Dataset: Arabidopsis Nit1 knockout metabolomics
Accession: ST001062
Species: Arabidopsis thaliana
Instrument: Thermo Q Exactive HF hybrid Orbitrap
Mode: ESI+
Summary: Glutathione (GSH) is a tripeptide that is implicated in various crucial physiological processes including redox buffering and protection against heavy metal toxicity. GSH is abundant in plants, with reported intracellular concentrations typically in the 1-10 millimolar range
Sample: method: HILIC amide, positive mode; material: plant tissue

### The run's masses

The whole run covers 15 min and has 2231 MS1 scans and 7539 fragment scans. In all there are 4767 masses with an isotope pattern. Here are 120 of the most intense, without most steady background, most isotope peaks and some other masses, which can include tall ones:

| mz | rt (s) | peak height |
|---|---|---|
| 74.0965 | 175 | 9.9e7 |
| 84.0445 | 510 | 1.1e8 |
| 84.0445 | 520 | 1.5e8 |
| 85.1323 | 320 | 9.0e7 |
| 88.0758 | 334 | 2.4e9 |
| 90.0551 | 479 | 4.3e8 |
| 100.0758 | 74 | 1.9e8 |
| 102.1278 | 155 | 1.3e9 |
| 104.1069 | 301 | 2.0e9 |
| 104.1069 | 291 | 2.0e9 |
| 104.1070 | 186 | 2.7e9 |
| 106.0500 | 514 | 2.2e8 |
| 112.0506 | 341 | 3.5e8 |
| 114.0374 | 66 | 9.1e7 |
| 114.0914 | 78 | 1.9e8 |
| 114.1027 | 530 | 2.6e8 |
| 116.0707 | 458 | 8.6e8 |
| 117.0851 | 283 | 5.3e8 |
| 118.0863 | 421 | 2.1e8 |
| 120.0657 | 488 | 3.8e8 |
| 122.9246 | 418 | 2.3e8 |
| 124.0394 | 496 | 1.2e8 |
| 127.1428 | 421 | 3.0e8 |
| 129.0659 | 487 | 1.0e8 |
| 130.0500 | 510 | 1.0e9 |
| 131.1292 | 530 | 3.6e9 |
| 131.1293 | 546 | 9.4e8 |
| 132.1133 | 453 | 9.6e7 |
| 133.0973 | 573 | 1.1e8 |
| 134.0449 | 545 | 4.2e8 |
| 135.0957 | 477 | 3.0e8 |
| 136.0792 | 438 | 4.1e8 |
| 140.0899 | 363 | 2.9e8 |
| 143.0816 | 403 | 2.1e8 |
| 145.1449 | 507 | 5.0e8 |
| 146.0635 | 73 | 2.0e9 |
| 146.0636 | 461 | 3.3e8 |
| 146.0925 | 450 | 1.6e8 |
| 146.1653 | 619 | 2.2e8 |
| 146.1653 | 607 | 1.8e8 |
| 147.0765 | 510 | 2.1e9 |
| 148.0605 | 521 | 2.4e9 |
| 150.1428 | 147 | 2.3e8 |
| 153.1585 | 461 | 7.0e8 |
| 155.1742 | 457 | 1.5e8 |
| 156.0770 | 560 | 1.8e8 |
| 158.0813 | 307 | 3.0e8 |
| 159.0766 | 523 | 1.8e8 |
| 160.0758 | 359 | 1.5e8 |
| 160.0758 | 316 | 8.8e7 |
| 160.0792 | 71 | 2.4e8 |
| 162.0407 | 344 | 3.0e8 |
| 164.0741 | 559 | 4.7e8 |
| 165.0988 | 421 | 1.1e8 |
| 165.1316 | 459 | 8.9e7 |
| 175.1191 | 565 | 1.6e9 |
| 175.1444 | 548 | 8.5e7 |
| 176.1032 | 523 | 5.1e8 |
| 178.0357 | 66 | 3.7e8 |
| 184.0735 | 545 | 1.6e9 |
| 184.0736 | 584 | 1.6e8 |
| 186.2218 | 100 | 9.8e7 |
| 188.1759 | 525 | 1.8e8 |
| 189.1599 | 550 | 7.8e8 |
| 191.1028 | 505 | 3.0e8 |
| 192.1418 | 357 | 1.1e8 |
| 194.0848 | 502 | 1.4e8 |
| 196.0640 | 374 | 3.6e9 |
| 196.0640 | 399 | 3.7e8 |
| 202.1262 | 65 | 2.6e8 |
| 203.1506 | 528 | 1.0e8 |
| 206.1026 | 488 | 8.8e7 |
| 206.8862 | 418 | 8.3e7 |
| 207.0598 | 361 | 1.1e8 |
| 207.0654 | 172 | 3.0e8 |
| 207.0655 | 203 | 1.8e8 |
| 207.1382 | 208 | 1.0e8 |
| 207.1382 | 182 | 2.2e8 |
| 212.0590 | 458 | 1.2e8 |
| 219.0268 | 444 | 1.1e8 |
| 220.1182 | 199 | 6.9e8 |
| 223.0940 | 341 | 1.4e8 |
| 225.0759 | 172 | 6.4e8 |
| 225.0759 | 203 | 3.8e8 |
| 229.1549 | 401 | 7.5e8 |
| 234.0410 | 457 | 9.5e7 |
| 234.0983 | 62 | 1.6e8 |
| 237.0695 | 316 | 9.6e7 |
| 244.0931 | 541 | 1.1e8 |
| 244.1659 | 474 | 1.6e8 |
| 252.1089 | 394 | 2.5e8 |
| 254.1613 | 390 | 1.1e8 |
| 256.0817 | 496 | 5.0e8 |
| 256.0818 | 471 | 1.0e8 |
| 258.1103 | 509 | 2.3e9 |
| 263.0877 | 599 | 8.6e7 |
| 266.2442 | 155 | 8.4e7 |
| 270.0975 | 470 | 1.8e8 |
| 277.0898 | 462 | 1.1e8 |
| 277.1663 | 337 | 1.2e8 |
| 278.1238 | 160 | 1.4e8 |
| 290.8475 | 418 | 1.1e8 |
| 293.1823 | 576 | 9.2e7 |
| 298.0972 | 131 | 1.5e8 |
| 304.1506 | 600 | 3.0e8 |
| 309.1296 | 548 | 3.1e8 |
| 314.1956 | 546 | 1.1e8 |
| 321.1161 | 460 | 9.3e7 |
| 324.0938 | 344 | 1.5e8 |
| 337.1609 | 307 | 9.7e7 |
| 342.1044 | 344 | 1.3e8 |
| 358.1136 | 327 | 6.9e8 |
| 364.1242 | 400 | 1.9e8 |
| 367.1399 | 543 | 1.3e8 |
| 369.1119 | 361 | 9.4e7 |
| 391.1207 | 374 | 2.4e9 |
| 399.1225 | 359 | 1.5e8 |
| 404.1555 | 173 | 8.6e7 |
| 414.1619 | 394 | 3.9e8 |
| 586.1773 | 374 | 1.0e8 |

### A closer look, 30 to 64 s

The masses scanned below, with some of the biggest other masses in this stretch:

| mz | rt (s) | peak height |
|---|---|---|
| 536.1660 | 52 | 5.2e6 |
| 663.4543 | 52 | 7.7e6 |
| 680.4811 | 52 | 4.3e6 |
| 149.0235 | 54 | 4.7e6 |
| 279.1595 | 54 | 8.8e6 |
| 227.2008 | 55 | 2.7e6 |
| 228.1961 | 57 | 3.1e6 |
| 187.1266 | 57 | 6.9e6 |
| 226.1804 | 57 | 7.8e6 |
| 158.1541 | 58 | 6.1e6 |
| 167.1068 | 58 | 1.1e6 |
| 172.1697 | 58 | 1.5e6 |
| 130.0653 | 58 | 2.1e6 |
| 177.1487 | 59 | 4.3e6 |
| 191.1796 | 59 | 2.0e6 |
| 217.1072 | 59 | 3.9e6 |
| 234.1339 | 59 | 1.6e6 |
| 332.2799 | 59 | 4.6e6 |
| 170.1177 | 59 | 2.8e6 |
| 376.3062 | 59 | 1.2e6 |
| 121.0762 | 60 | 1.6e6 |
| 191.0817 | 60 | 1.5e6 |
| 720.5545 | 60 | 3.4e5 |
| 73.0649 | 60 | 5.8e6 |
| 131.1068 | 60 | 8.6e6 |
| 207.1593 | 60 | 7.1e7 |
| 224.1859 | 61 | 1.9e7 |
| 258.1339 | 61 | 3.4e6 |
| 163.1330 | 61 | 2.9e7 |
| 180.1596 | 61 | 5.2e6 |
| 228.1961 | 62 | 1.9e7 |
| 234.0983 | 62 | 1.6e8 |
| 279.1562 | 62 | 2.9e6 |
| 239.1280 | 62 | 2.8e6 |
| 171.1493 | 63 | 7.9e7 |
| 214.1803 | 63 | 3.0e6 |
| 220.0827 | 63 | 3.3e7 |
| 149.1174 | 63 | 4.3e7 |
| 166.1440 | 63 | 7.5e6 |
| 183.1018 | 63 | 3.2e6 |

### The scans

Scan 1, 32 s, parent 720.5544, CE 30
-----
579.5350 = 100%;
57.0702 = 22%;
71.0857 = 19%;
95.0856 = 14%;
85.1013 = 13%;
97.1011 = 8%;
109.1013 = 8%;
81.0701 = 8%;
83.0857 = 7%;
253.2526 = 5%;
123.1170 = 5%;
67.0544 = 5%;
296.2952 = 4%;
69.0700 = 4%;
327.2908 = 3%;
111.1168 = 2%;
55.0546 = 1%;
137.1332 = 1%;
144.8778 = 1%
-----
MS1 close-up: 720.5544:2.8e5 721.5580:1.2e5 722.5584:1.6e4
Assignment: Lipid: PE 34:0 (C39H78NO8P, [M+H]+).
Peak formulas, by exact mass: m/z 57.0702 C4H9+ | m/z 67.0544 C5H7+ | m/z 71.0857 C5H11+ | m/z 81.0701 C6H9+ | m/z 83.0857 C6H11+ | m/z 85.1013 C6H13+ | m/z 95.0856 C7H11+ | m/z 97.1011 C7H13+ | m/z 109.1013 C8H13+ | m/z 123.1170 C9H15+ | m/z 253.2526 C17H33O+ | m/z 579.5350 C37H71O4+

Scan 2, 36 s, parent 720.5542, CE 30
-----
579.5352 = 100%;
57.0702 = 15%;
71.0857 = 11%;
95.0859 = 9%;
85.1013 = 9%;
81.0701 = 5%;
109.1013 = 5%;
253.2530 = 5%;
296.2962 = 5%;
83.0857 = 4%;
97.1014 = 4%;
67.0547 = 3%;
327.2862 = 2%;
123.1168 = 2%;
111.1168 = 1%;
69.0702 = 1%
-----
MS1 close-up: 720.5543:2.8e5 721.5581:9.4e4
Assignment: phosphatidylethanolamine; PE 34:0; C39H78NO8P; [M+H]+.
Peak formulas, by exact mass: m/z 57.0702 C4H9+ | m/z 71.0857 C5H11+ | m/z 81.0701 C6H9+ | m/z 83.0857 C6H11+ | m/z 85.1013 C6H13+ | m/z 95.0859 C7H11+ | m/z 97.1014 C7H13+ | m/z 109.1013 C8H13+ | m/z 253.2530 C17H33O+ | m/z 579.5352 C37H71O4+

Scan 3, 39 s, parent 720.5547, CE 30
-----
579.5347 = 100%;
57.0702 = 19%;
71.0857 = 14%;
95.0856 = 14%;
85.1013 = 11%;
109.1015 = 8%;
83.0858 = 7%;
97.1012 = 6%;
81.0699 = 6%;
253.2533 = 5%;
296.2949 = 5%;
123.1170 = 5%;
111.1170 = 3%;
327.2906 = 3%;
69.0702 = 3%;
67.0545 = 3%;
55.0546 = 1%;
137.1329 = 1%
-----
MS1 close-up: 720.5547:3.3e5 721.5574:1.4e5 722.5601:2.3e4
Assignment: phosphatidylethanolamine; PE 34:0; C39H78NO8P; [M+H]+.
Peak formulas, by exact mass: m/z 57.0702 C4H9+ | m/z 71.0857 C5H11+ | m/z 81.0699 C6H9+ | m/z 83.0858 C6H11+ | m/z 85.1013 C6H13+ | m/z 95.0856 C7H11+ | m/z 97.1012 C7H13+ | m/z 109.1015 C8H13+ | m/z 123.1170 C9H15+ | m/z 253.2533 C17H33O+ | m/z 296.2949 C19H38NO+ | m/z 579.5347 C37H71O4+

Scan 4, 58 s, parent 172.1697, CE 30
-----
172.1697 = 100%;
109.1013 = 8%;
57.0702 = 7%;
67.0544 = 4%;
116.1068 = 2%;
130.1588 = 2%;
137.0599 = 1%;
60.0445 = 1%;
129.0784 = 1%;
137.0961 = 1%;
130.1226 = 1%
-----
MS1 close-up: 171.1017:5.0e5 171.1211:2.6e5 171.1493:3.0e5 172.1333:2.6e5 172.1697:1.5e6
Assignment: Ion C10H22NO+, likely [M+H]+ of C10H21NO; structure open.
Peak formulas, by exact mass: m/z 57.0702 C4H9+ | m/z 60.0445 C2H6NO+ | m/z 67.0544 C5H7+ | m/z 109.1013 C8H13+ | m/z 116.1068 C6H14NO+ loss of C4H8 | m/z 130.1226 C7H16NO+ loss of C3H6 | m/z 130.1588 C8H20N+ loss of C2H2O | m/z 172.1697 C10H22NO+ (precursor)

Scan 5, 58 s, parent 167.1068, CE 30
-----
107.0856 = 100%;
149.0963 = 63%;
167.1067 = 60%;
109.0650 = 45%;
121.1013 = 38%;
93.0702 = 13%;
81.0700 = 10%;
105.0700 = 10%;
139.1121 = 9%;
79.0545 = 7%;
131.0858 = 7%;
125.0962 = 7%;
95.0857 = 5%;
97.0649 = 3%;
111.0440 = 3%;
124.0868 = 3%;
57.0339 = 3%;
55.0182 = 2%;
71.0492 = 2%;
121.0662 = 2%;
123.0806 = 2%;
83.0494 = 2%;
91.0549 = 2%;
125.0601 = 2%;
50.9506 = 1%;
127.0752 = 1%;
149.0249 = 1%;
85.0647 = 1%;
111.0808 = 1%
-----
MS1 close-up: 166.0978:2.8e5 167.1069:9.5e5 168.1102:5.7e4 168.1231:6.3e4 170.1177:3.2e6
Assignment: The ion is C10H15O2+. May be an in-source fragment.
Peak formulas, by exact mass: m/z 79.0545 C6H7+ loss of C4H8O2 | m/z 81.0700 C6H9+ loss of C4H6O2 | m/z 93.0702 C7H9+ loss of C3H6O2 | m/z 95.0857 C7H11+ loss of C3H4O2 | m/z 105.0700 C8H9+ loss of C2H6O2 | m/z 107.0856 C8H11+ loss of C2H4O2 | m/z 109.0650 C7H9O+ loss of C3H6O | m/z 121.1013 C9H13+ loss of CH2O2 | m/z 125.0962 C8H13O+ loss of C2H2O | m/z 131.0858 C10H11+ loss of 2 H2O | m/z 139.1121 C9H15O+ loss of CO | m/z 149.0963 C10H13O+ loss of H2O | m/z 167.1067 C10H15O2+ (precursor)

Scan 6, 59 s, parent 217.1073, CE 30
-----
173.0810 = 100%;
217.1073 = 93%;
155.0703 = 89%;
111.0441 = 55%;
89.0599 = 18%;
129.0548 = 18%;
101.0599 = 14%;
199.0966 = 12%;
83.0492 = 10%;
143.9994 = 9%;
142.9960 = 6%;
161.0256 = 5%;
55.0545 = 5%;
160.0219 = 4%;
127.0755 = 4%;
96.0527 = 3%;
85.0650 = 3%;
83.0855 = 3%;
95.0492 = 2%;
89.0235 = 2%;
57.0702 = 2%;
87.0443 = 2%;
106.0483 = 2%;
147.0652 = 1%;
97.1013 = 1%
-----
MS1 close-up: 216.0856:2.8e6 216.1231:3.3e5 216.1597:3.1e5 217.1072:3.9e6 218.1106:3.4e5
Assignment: The ion is C10H17O5+.
Peak formulas, by exact mass: m/z 55.0545 C4H7+ | m/z 83.0492 C5H7O+ | m/z 89.0599 C4H9O2+ | m/z 101.0599 C5H9O2+ | m/z 111.0441 C6H7O2+ | m/z 129.0548 C6H9O3+ loss of C4H8O2 | m/z 155.0703 C8H11O3+ loss of C2H6O2 | m/z 173.0810 C8H13O4+ loss of C2H4O | m/z 199.0966 C10H15O4+ loss of H2O | m/z 217.1073 C10H17O5+ (precursor)

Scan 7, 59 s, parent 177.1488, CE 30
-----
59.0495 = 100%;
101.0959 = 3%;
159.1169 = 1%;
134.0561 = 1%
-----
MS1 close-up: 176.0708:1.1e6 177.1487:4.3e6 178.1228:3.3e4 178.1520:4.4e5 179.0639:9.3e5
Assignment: Ion C9H21O3+, likely [M+H]+ of C9H20O3; structure open. Likely class: Organooxygen compounds.
Peak formulas, by exact mass: m/z 59.0495 C3H7O+

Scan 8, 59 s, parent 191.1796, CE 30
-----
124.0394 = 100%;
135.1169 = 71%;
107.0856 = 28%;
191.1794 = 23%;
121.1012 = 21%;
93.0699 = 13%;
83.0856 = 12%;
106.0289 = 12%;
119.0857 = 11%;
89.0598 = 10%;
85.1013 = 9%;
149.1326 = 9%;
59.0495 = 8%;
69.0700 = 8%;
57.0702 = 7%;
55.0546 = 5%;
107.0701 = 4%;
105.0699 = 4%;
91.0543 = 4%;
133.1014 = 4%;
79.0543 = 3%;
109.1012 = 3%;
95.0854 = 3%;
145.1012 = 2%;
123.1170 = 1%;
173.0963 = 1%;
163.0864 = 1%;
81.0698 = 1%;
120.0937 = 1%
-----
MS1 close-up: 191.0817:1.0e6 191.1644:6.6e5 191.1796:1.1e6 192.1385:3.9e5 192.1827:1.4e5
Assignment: The ion is C14H23+. A better scan would help confirm this. The spectrum may be mixed.
Peak formulas, by exact mass: m/z 55.0546 C4H7+ | m/z 57.0702 C4H9+ | m/z 69.0700 C5H9+ | m/z 83.0856 C6H11+ | m/z 85.1013 C6H13+ | m/z 93.0699 C7H9+ loss of C7H14 | m/z 107.0856 C8H11+ loss of C6H12 | m/z 119.0857 C9H11+ loss of C5H12 | m/z 121.1012 C9H13+ loss of C5H10 | m/z 135.1169 C10H15+ loss of C4H8 | m/z 149.1326 C11H17+ loss of C3H6 | m/z 191.1794 C14H23+ (precursor)

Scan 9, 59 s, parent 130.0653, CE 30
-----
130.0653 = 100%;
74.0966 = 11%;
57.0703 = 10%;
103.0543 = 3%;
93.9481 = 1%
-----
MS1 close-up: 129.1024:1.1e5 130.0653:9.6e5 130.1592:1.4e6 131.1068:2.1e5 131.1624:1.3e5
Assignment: Tentative composition C9H8N+. The spectrum may be mixed.

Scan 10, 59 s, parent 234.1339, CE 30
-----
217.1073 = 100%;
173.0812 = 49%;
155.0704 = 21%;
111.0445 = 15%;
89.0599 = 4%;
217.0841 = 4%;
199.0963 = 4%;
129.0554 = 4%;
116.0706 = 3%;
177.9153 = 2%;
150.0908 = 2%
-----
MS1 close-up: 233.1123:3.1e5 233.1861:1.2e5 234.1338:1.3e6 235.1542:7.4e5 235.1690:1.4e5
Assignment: The ion is C10H20NO5+.
Peak formulas, by exact mass: m/z 89.0599 C4H9O2+ | m/z 111.0445 C6H7O2+ | m/z 155.0704 C8H11O3+ | m/z 173.0812 C8H13O4+ loss of C2H7NO | m/z 217.1073 C10H17O5+ loss of NH3

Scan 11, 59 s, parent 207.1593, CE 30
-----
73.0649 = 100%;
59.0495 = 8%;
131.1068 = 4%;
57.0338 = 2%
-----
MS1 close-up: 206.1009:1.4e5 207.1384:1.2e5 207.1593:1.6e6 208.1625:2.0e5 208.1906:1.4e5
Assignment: Ion C10H23O4+, likely [M+H]+ of C10H22O4; structure open. Likely class: Organooxygen compounds.
Peak formulas, by exact mass: m/z 59.0495 C3H7O+ | m/z 73.0649 C4H9O+
Structure candidates for C10H22O4 [M+H]+, most likely first: 0.44 COCC(C)OCC(C)OCC(C)O | 0.04 2-[2-(2-methoxypropoxy)propoxy]propan-1-ol, COC(C)COC(C)COC(C)CO | 0.52 other

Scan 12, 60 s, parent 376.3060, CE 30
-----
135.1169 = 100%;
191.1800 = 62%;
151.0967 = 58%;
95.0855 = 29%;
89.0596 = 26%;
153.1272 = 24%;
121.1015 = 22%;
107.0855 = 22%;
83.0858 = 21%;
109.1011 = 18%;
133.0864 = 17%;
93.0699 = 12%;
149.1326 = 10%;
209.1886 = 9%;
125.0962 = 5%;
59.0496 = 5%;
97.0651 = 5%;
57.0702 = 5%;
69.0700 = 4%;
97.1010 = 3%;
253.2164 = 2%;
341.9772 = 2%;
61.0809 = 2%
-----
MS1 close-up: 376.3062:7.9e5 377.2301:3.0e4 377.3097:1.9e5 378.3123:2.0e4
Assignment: Ion C20H42NO5+, likely [M+NH4]+ of C20H38O5; structure open.
Peak formulas, by exact mass: m/z 57.0702 C4H9+ | m/z 59.0496 C3H7O+ | m/z 69.0700 C5H9+ | m/z 83.0858 C6H11+ | m/z 93.0699 C7H9+ | m/z 95.0855 C7H11+ | m/z 97.0651 C6H9O+ | m/z 107.0855 C8H11+ | m/z 109.1011 C8H13+ | m/z 121.1015 C9H13+ | m/z 125.0962 C8H13O+ | m/z 135.1169 C10H15+ | m/z 149.1326 C11H17+ | m/z 151.0967 C6H15O4+ | m/z 153.1272 C10H17O+ | m/z 191.1800 C14H23+

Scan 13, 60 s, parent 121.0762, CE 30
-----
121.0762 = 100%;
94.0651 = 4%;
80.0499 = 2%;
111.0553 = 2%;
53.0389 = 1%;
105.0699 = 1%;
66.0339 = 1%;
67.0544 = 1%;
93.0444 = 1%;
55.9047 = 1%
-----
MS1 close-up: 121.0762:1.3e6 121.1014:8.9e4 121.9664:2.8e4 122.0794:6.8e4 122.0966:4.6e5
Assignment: The ion is C7H9N2+.
Peak formulas, by exact mass: m/z 53.0389 C4H5+ loss of C3H4N2 | m/z 66.0339 C4H4N+ loss of C3H5N | m/z 67.0544 C5H7+ loss of C2H2N2 | m/z 80.0499 C5H6N+ loss of C2H3N | m/z 93.0444 C5H5N2+ loss of C2H4 | m/z 94.0651 C6H8N+ loss of HCN | m/z 121.0762 C7H9N2+ (precursor)

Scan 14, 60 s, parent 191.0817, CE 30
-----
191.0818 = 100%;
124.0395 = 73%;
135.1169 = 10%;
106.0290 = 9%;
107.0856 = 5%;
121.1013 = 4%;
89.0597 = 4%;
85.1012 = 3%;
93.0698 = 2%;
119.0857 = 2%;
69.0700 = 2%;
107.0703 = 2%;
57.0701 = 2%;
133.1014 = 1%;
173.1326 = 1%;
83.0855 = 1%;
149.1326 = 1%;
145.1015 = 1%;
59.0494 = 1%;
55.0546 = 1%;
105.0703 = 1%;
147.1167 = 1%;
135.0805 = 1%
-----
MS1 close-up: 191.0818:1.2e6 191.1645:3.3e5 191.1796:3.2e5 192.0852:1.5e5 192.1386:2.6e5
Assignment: Ion C10H11N2O2+, likely [M+H]+ of C10H10N2O2; structure open.
Peak formulas, by exact mass: m/z 106.0290 C6H4NO+ loss of C4H7NO | m/z 107.0856 C8H11+ loss of C2N2O2 | m/z 124.0395 C6H6NO2+ loss of C4H5N | m/z 191.0818 C10H11N2O2+ (precursor)
Structure candidates for C10H10N2O2 [M+H]+, most likely first: 0.18 N#CCCCOC(=O)c1cccnc1 (in silico) | 0.82 other

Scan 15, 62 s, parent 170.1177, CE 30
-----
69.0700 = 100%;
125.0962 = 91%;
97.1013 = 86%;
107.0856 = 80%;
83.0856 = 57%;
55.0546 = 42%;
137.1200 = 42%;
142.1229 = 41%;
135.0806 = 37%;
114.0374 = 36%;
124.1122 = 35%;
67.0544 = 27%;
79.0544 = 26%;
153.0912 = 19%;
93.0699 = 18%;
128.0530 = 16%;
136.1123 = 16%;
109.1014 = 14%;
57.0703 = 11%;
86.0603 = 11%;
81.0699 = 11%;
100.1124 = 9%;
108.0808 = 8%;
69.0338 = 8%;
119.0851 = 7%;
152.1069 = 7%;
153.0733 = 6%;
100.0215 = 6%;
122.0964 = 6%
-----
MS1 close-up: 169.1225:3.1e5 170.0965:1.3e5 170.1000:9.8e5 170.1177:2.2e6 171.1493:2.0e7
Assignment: The ion is C9H16NO2+.
Peak formulas, by exact mass: m/z 55.0546 C4H7+ | m/z 57.0703 C4H9+ | m/z 67.0544 C5H7+ | m/z 69.0338 C4H5O+ | m/z 69.0700 C5H9+ | m/z 79.0544 C6H7+ loss of C3H9NO2 | m/z 81.0699 C6H9+ loss of C3H7NO2 | m/z 83.0856 C6H11+ loss of C3H5NO2 | m/z 86.0603 C4H8NO+ loss of C5H8O | m/z 93.0699 C7H9+ loss of C2H7NO2 | m/z 97.1013 C7H13+ loss of C2H3NO2 | m/z 100.1124 C6H14N+ loss of C3H2O2 | m/z 107.0856 C8H11+ loss of CH5NO2 | m/z 108.0808 C7H10N+ loss of C2H6O2 | m/z 109.1014 C8H13+ loss of CH3NO2 | m/z 122.0964 C8H12N+ loss of CH4O2 | m/z 124.1122 C8H14N+ loss of CH2O2 | m/z 125.0962 C8H13O+ loss of CH3NO | m/z 135.0806 C9H11O+ loss of H2O + NH3 | m/z 142.1229 C8H16NO+ loss of CO | m/z 152.1069 C9H14NO+ loss of H2O | m/z 153.0912 C9H13O2+ loss of NH3

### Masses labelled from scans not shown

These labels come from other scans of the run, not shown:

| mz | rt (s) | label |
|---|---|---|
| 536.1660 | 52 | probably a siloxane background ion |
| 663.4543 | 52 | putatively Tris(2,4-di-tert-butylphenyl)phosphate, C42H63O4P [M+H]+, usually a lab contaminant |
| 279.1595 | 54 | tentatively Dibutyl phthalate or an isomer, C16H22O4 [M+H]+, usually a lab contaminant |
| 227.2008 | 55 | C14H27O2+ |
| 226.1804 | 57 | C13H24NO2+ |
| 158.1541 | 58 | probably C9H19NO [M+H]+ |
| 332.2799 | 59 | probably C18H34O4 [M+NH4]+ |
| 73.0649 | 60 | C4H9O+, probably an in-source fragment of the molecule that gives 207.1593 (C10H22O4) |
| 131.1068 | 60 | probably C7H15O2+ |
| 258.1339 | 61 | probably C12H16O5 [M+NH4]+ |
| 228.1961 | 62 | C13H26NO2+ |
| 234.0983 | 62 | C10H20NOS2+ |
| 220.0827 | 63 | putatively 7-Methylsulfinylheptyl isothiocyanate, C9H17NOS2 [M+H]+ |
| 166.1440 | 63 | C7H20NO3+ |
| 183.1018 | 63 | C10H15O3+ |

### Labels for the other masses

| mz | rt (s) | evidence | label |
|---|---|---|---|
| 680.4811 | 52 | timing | probably [M+NH4]+ of the molecule that gives 663.4543 (putatively Tris(2,4-di-tert-butylphenyl)phosphate), usually a lab contaminant |
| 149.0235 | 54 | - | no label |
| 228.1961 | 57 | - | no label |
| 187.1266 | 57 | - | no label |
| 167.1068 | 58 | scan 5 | C10H15O2+ |
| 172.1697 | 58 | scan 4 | probably C10H21NO [M+H]+ |
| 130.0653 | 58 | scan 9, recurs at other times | tentatively C9H8N+ (the spectrum may be mixed) (perhaps background, or a peak's tail) |
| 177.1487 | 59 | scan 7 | probably C9H20O3 [M+H]+ |
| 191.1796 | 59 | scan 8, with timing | C14H23+, probably an in-source fragment of the molecule that gives 376.3062 (C20H38O5) |
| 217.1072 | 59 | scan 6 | C10H17O5+ |
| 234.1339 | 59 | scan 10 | C10H20NO5+ |
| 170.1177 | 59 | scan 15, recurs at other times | C9H16NO2+ (perhaps background, or a peak's tail) |
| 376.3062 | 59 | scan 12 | probably C20H38O5 [M+NH4]+ |
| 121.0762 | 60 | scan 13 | C7H9N2+ |
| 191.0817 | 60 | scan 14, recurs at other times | probably C10H10N2O2 [M+H]+ (perhaps background, or a peak's tail) |
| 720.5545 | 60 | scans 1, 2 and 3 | PE 34:0, C39H78NO8P [M+H]+ |
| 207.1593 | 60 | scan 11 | probably C10H22O4 [M+H]+ |
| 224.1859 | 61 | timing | probably [M+NH4]+ of the molecule that gives 207.1593 (C10H22O4) |
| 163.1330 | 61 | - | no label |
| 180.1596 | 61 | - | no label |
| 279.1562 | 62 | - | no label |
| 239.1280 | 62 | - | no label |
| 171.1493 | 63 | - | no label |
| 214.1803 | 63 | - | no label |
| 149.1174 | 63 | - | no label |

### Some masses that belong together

- At 52 s, 2 masses probably come from one molecule, putatively Tris(2,4-di-tert-butylphenyl)phosphate (C42H63O4P), usually a lab contaminant: 663.4543 [M+H]+ and 680.4811 [M+NH4]+.
- At 59 s, 2 masses probably come from one molecule, C20H38O5: 376.3062 [M+NH4]+ and 191.1796 fragment.
- At 60 s, 3 masses probably come from one molecule, C10H22O4: 207.1593 [M+H]+, 224.1859 [M+NH4]+ and 73.0649 fragment.